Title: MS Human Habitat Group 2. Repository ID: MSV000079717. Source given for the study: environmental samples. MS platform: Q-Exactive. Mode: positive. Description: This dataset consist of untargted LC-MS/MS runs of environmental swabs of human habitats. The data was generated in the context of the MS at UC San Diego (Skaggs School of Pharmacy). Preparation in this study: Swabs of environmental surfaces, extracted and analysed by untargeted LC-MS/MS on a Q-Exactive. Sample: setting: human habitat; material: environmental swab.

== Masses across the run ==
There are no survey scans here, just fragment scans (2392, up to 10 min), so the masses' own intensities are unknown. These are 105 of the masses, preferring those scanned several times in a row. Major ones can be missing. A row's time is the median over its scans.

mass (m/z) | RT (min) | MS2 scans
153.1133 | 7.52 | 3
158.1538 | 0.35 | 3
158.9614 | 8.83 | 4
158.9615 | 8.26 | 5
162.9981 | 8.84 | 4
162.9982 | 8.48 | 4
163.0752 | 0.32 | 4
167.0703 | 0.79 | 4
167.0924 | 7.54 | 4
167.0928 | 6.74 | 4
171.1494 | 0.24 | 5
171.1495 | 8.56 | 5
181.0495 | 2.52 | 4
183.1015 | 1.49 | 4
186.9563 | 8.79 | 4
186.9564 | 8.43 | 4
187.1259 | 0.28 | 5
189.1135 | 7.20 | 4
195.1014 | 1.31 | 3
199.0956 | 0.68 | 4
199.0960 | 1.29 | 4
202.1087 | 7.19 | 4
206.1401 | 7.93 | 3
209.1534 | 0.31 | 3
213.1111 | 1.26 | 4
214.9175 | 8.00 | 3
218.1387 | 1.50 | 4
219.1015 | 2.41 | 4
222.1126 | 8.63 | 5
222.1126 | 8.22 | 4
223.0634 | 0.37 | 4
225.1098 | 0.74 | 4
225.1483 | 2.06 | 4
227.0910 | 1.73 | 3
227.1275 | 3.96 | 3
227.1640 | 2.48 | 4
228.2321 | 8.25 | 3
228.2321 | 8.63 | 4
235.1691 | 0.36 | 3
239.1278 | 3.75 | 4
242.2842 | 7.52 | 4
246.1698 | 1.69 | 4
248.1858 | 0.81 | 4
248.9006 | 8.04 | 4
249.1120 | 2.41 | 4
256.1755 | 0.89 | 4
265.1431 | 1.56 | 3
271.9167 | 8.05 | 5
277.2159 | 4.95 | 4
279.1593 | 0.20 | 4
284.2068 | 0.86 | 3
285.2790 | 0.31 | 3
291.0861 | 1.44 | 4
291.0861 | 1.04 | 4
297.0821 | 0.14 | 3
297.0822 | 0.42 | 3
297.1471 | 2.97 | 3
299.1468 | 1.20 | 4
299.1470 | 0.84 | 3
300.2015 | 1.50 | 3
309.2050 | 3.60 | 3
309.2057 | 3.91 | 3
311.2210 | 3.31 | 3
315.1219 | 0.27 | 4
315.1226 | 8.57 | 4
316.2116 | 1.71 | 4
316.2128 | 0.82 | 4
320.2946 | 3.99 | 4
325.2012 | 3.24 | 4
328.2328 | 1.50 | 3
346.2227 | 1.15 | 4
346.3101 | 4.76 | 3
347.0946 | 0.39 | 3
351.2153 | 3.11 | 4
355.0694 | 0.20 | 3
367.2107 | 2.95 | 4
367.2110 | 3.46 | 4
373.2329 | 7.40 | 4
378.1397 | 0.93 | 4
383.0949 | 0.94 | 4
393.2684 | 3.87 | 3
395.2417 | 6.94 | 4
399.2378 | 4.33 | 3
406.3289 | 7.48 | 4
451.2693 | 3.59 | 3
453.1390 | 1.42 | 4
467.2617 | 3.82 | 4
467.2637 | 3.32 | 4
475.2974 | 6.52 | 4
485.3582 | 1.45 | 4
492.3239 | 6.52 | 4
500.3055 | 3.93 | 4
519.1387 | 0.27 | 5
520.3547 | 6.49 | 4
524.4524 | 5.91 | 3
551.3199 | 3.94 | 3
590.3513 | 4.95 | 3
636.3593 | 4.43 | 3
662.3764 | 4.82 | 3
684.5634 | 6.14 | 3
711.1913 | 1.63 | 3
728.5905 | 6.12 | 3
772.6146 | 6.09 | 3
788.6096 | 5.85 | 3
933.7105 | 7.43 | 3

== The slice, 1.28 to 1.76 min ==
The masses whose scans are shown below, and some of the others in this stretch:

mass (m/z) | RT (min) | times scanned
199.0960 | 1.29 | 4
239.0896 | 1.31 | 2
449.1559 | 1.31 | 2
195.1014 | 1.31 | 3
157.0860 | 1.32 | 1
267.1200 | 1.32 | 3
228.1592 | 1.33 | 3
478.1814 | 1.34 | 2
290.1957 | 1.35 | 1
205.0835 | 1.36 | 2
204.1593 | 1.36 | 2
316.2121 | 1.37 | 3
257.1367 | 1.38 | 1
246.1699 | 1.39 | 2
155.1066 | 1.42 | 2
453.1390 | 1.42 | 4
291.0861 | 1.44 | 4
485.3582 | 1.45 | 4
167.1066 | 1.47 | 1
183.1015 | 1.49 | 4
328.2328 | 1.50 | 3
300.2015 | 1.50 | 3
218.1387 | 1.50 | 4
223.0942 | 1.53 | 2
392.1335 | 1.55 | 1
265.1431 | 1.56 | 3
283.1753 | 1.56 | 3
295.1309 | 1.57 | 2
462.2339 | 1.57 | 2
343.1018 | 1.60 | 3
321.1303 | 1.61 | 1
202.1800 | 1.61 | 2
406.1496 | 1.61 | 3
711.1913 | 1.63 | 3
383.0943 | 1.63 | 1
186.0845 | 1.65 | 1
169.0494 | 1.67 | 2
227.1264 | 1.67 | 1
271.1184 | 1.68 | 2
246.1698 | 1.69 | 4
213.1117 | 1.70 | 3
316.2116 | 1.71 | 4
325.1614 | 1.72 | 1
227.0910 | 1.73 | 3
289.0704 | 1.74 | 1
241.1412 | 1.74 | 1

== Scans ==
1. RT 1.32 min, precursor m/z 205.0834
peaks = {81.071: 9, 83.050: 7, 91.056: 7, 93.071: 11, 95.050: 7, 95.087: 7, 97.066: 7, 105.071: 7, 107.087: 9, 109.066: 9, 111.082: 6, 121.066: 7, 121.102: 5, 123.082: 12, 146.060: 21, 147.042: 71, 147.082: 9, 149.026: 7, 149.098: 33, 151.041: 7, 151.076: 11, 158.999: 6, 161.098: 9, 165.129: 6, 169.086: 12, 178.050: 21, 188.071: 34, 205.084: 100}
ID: Best ion formula, uncertain: C10H14NaO3+. This scan alone may not settle the call.

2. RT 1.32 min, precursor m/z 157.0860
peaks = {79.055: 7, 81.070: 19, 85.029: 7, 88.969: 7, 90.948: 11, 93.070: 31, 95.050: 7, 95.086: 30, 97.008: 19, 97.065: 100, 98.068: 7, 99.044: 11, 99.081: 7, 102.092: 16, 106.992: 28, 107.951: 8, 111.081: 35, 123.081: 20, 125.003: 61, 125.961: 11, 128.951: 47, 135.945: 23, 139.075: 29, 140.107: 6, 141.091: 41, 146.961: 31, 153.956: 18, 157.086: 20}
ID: Likely formula C8H12O3 ([M+H]+, ion C8H13O3+).

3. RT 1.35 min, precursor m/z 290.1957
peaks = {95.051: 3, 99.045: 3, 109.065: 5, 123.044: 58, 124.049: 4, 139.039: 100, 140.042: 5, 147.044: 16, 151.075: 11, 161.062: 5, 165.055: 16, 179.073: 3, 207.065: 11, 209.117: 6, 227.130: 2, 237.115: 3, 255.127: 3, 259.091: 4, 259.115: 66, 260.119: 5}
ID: Best ion formula, uncertain: C14H28NO5+. This ion alone may not settle the call.
Annotated peaks: 109.065 C7H9O+; 123.044 C7H7O2+; 139.039 C7H7O3+; 147.044 C9H7O2+; 151.075 C9H11O2+; 209.117 C12H17O3+

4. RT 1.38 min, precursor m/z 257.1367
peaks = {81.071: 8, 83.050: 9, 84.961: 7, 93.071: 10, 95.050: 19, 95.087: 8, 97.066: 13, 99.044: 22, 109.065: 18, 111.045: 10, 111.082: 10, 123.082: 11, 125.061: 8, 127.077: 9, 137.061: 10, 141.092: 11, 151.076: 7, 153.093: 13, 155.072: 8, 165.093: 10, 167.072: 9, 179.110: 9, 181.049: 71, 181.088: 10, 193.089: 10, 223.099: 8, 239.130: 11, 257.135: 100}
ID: Low-mass fragments fit 109.065 C7H9O+.

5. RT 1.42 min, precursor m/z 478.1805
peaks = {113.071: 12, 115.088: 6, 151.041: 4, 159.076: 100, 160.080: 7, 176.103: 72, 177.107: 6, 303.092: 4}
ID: Low-mass fragments fit 159.076 C6H11N2O3+, 113.071 C5H9N2O+.

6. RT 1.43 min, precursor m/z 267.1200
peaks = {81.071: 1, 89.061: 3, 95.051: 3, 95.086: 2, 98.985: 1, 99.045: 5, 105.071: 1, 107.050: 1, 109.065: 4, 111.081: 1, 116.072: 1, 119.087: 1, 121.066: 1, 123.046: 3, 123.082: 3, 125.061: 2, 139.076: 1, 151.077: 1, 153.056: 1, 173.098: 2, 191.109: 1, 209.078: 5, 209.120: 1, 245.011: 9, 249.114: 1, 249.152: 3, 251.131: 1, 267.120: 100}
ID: Best ion formula, uncertain: C12H20NaO5+.

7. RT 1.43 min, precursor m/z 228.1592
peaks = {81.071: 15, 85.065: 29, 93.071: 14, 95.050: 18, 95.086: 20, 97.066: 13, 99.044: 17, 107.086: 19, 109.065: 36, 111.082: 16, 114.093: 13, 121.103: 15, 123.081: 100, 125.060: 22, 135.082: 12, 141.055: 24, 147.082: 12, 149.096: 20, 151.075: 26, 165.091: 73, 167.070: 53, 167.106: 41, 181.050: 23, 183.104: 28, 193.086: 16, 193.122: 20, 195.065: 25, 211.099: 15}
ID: Likely formula C12H18O3 ([M+NH4]+, ion C12H22NO3+).
Annotated peaks: 85.065 C5H9O+; 95.050 C6H7O+; 95.086 C7H11+; 99.044 C5H7O2+; 107.086 C8H11+; 109.065 C7H9O+; 125.060 C7H9O2+; 141.055 C7H9O3+ loss of C5H13N; 149.096 C10H13O+; 151.075 C9H11O2+; 165.091 C10H13O2+; 167.106 C10H15O2+ loss of C2H7NO; 193.122 C12H17O2+ loss of H2O + NH3
Chance of each structure for C12H18O3 [M+NH4]+: 0.10 Jasmonic acid, CCC=CCC1C(=O)CCC1CC(=O)O; 0.90 none of these

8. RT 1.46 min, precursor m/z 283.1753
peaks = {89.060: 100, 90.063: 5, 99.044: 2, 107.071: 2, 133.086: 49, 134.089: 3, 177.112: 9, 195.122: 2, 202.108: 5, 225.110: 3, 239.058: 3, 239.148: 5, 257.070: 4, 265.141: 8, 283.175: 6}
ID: [M+H]+, C12H26O7, C(COCCO)OCCOCCOCCOCCO, Hexaethylene glycol [level 2]. (Organooxygen compounds).
Annotated peaks: 89.060 C4H9O2+ (piece *CCOCCO); 133.086 C6H13O3+ (piece *CCOCCOCCO); 177.112 C8H17O4+ (piece *CCOCCOCCOCCO); 195.122 C8H19O5+ (piece *OCCOCCOCCOCCO); 239.148 C10H23O6+ loss of C2H4O; 283.175 precursor

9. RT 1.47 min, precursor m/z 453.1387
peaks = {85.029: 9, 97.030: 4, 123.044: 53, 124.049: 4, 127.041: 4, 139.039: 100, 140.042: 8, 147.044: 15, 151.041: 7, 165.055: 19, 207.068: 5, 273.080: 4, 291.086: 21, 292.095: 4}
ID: [M+H]+ of C21H24O11; a weak lead is Catechin 7-O-glucopyranoside, OCC1OC(Oc2cc(O)c3c(c2)OC(c2ccc(O)c(O)c2)C(O)C3)C(O)C(O)C1O or something close to it. Likely class: Flavonoids.
Annotated peaks: 85.029 C4H5O2+; 123.044 C7H7O2+; 139.039 C7H7O3+; 147.044 C9H7O2+; 165.055 C9H9O3+; 291.086 C15H15O6+

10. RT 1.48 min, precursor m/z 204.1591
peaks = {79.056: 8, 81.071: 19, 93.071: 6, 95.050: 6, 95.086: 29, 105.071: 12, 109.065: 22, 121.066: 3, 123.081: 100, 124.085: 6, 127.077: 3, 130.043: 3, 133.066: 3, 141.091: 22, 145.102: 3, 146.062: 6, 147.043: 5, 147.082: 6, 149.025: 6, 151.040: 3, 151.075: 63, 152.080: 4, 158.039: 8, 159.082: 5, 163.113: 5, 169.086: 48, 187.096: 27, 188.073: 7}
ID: Likely formula C10H18O3 ([M+NH4]+, ion C10H22NO3+).
Annotated peaks: 81.071 C6H9+; 95.086 C7H11+; 105.071 C8H9+; 109.065 C7H9O+; 141.091 C8H13O2+

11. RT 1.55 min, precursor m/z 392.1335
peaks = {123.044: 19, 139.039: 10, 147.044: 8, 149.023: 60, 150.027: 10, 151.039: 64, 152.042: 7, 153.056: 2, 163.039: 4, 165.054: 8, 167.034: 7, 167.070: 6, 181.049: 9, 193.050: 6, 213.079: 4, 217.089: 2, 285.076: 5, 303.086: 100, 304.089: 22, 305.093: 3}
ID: Likely formula C19H18O8 ([M+NH4]+, ion C19H22NO8+).
Annotated peaks: 123.044 C7H7O2+; 139.039 C7H7O3+; 147.044 C9H7O2+; 149.023 C8H5O3+; 151.039 C8H7O3+; 163.039 C9H7O3+; 165.054 C9H9O3+; 167.034 C8H7O4+; 167.070 C9H11O3+; 181.049 C9H9O4+; 193.050 C10H9O4+; 285.076 C16H13O5+; 303.086 C16H15O6+ loss of C3H7NO2

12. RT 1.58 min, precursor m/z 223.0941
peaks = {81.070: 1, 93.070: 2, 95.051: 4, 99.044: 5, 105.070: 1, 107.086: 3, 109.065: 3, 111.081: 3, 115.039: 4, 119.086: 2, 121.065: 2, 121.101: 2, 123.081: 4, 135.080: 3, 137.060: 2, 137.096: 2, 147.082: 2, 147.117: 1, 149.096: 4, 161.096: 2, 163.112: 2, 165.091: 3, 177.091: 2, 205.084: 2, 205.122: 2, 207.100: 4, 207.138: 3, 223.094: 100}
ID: Best ion formula, uncertain: C10H16NaO4+.
Annotated peaks: 81.070 C6H9+; 93.070 C7H9+; 99.044 C5H7O2+; 105.070 C8H9+; 107.086 C8H11+; 109.065 C7H9O+; 111.081 C7H11O+; 115.039 C5H7O3+; 119.086 C9H11+; 121.065 C8H9O+; 121.101 C9H13+; 135.080 C9H11O+; 137.060 C8H9O2+; 137.096 C9H13O+ loss of CH3NaO3; 149.096 C10H13O+; 165.091 C10H13O2+; 205.084 C10H14NaO3+ loss of H2O; 223.094 precursor

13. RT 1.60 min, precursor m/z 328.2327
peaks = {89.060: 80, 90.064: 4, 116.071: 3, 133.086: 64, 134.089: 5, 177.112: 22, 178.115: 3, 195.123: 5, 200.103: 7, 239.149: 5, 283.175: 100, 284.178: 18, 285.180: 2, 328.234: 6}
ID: [M+NH4]+ of C14H30O7; best candidate, uncertain: CCOCCOCCOCCOCCOCCOCCO. Likely class: Organooxygen compounds.
Annotated peaks: 89.060 C4H9O2+; 133.086 C6H13O3+; 177.112 C8H17O4+; 195.123 C8H19O5+; 239.149 C10H23O6+ loss of C4H11NO; 283.175 C12H27O7+ loss of C2H7N; 328.234 precursor
Chance of each structure for C14H30O7 [M+NH4]+: 0.62 CCOCCOCCOCCOCCOCCOCCO; 0.38 none of these

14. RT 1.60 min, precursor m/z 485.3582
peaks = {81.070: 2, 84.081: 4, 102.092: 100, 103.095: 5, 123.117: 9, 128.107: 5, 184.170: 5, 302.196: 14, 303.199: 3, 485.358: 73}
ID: Likely CC1(C)CC(OC(=O)CCC(=O)OC2CC(C)(C)N(CCO)C(C)(C)C2)CC(C)(C)N1CCO (C26H48N2O6, [M+H]+). Likely class: Piperidines.
Annotated peaks: 84.081 C5H10N+ tetrahydropyridinium (piperidine type); 102.092 C5H12NO+; 123.117 C9H15+; 128.107 C7H14NO+; 184.170 C11H22NO+ (piece *C1CC(C)(C)N(CCO)C(C)(C)C1); 302.196 C15H28NO5+ (piece *OC(=O)CCC(=O)OC1CC(C)(C)N(CCO)C(C)(C)C1); 485.358 precursor
Chance of each structure for C26H48N2O6 [M+H]+: 0.72 CC1(C)CC(OC(=O)CCC(=O)OC2CC(C)(C)N(CCO)C(C)(C)C2)CC(C)(C)N1CCO; 0.04 CCON1C(C)(C)CC(OC(=O)CCC(=O)OC2CC(C)(C)N(OCC)C(C)(C)C2)CC1(C)C; 0.24 none of these

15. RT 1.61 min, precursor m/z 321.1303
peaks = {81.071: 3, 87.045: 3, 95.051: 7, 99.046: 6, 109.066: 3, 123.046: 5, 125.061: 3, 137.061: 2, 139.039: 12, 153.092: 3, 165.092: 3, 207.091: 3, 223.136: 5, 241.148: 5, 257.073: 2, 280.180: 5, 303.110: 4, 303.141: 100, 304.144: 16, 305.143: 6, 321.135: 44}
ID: Comes out with scan 8, and the two masses fit one molecule, C12H26O7, as [M+H]+ there and [M+K]+ here. The ion is then C12H26KO7+.

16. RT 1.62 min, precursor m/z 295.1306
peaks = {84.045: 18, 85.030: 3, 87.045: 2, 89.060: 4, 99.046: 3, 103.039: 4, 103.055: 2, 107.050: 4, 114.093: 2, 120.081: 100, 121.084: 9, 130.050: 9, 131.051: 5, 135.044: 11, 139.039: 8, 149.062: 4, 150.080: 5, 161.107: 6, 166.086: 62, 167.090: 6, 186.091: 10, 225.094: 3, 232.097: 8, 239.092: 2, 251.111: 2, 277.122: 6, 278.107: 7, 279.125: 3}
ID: Low-mass fragments fit 161.107 C10H13N2+, 139.039 C7H7O3+, 130.050 C5H8NO3+, 120.081 C8H10N+, 84.045 C4H6NO+.

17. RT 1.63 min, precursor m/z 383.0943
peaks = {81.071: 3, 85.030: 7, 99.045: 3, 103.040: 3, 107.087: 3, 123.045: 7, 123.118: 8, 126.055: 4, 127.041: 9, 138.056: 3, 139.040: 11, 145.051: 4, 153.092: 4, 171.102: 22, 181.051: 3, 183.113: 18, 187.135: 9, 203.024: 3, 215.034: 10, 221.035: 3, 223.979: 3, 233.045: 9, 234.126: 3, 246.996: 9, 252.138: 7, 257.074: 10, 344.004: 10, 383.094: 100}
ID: Best ion formula, uncertain: C15H20NaO10+. This ion alone may not settle the call.

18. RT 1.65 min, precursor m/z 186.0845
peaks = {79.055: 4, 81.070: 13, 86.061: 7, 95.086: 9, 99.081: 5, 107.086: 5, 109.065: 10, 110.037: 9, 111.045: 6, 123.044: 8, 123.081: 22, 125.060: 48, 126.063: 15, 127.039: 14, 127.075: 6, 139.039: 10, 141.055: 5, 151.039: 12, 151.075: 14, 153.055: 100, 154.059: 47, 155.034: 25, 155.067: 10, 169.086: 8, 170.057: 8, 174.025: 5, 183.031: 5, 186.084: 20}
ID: [M+H]+ of C9H12O4; probably 3,4,5-Trimethoxyphenol, COc1cc(O)cc(OC)c1OC or a near isomer. Likely class: Phenols. What was isolated is the M+1 isotope of that ion.

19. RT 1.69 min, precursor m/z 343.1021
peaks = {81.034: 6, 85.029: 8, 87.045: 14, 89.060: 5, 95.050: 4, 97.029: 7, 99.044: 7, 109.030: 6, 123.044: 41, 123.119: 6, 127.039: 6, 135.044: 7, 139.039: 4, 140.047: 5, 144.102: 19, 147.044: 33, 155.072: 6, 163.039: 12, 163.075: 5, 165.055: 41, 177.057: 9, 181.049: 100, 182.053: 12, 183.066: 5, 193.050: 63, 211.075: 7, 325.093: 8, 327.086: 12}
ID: Composition C15H19O9+; not identified further.
Annotated peaks: 81.034 C5H5O+; 85.029 C4H5O2+; 87.045 C4H7O2+; 89.060 C4H9O2+; 95.050 C6H7O+; 97.029 C5H5O2+; 99.044 C5H7O2+; 123.044 C7H7O2+; 127.039 C6H7O3+; 135.044 C8H7O2+; 139.039 C7H7O3+; 147.044 C9H7O2+; 163.039 C9H7O3+; 163.075 C10H11O2+; 165.055 C9H9O3+; 181.049 C9H9O4+; 183.066 C9H11O4+; 193.050 C10H9O4+; 211.075 C14H11O2+; 325.093 C15H17O8+ loss of H2O

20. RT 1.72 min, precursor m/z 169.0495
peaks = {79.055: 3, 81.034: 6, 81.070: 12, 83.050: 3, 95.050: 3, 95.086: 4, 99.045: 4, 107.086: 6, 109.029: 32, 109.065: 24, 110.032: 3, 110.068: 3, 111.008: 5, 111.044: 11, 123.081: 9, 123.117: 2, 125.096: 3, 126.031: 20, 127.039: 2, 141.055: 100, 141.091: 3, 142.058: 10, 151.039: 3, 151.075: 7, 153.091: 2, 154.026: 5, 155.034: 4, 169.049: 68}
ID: Composition C8H9O4+; not identified further.
Annotated peaks: 81.034 C5H5O+ loss of C3H4O3; 81.070 C6H9+ loss of C2O4; 99.045 C5H7O2+ loss of C3H2O2; 109.029 C6H5O2+ loss of C2H4O2; 111.008 C5H3O3+ loss of C3H6O; 111.044 C6H7O2+ loss of C2H2O2; 126.031 C6H6O3+•; 141.055 C7H9O3+ loss of CO; 169.049 precursor

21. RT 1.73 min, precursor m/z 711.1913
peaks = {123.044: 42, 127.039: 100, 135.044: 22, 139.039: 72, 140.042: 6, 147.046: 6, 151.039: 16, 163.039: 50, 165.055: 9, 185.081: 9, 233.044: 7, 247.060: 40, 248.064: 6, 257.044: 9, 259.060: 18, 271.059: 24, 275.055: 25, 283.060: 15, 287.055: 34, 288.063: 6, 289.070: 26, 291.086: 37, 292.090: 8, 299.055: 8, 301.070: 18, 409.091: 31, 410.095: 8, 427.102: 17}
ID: Likely formula C35H34O16 ([M+H]+, ion C35H35O16+).
Annotated peaks: 123.044 C7H7O2+; 127.039 C6H7O3+; 135.044 C8H7O2+; 139.039 C7H7O3+; 151.039 C8H7O3+; 163.039 C9H7O3+; 165.055 C9H9O3+; 185.081 C9H13O4+; 233.044 C12H9O5+; 247.060 C13H11O5+; 257.044 C14H9O5+; 259.060 C14H11O5+; 271.059 C15H11O5+; 275.055 C14H11O6+; 283.060 C16H11O5+; 287.055 C15H11O6+; 289.070 C15H13O6+; 291.086 C15H15O6+; 299.055 C16H11O6+; 301.070 C16H13O6+; 409.091 C22H17O8+; 427.102 C22H19O9+
Chance of each structure for C35H34O16 [M+H]+: 0.16 Oc1cc(O)c2c(c1)OC(c1ccc(O)c(O)c1)C(OC1OCC(O)C(O)C1O)C2c1c(O)cc(O)c2c1OC(c1ccc(O)c(O)c1)C(O)C2 (in silico); 0.06 Oc1cc(O)c2c(c1)OC(c1ccc(O)c(O)c1)C(O)C2c1c(OC2OCC(O)C(O)C2O)cc(O)c2c1OC(c1ccc(O)c(O)c1)C(O)C2; 0.78 none of these

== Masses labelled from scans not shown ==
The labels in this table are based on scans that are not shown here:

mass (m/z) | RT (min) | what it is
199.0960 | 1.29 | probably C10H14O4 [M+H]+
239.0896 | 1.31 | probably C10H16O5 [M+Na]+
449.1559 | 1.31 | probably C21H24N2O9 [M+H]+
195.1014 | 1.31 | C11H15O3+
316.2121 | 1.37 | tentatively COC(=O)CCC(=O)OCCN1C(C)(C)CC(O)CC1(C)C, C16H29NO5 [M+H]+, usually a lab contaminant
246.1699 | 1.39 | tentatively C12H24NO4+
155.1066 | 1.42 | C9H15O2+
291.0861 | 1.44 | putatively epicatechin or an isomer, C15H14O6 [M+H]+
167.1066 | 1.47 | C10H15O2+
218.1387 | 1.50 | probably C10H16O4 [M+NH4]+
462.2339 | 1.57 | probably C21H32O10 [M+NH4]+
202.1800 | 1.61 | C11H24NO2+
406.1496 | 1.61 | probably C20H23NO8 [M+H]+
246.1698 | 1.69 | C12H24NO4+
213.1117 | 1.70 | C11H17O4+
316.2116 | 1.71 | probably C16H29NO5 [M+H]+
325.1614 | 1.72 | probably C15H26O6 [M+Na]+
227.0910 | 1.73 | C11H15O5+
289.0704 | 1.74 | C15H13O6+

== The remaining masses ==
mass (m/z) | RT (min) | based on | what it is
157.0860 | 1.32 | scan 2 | probably C8H12O3 [M+H]+
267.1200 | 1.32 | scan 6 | tentatively C12H20NaO5+
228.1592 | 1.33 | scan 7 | probably C12H18O3 [M+NH4]+
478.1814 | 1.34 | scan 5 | unknown
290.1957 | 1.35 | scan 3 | tentatively C14H28NO5+
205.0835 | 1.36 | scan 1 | tentatively C10H14NaO3+
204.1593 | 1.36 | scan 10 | probably C10H18O3 [M+NH4]+
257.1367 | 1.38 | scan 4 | unknown
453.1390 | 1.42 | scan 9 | tentatively Catechin 7-O-glucopyranoside or an isomer, C21H24O11 [M+H]+
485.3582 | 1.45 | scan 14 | likely CC1(C)CC(OC(=O)CCC(=O)OC2CC(C)(C)N(CCO)C(C)(C)C2)CC(C)(C)N1CCO, C26H48N2O6 [M+H]+, usually a lab contaminant
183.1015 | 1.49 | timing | probably [M+H-H2O]+ of the molecule that gives 218.1387 (C10H16O4)
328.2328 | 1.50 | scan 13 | tentatively CCOCCOCCOCCOCCOCCOCCO, C14H30O7 [M+NH4]+, usually a lab contaminant
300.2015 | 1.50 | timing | probably [M+NH4]+ of the molecule that gives 283.1753 (putatively Hexaethylene glycol), usually a lab contaminant
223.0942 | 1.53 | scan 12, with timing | probably [M+Na]+ of the molecule that gives 218.1387 (C10H16O4)
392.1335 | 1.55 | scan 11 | probably C19H18O8 [M+NH4]+
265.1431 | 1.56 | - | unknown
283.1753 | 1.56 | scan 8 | putatively Hexaethylene glycol, C12H26O7 [M+H]+, usually a lab contaminant
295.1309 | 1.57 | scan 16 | unknown
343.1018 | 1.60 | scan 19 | C15H19O9+
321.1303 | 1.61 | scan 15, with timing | probably [M+K]+ of the molecule that gives 283.1753 (putatively Hexaethylene glycol), usually a lab contaminant
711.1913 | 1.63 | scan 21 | probably C35H34O16 [M+H]+
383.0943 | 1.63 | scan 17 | tentatively C15H20NaO10+
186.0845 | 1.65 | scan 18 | perhaps an isotope peak of C9H13O4+
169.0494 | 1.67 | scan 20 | C8H9O4+
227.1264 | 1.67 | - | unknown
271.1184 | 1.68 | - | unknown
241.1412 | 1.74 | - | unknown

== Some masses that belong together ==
- At 1.50 min, 3 masses probably come from one molecule, C10H16O4: 218.1387 [M+NH4]+, 223.0942 [M+Na]+ and 183.1015 [M+H-H2O]+.
- At 1.56 min, 3 masses probably come from one molecule, putatively Hexaethylene glycol (C12H26O7), usually a lab contaminant: 283.1753 [M+H]+, 300.2015 [M+NH4]+ and 321.1303 [M+K]+.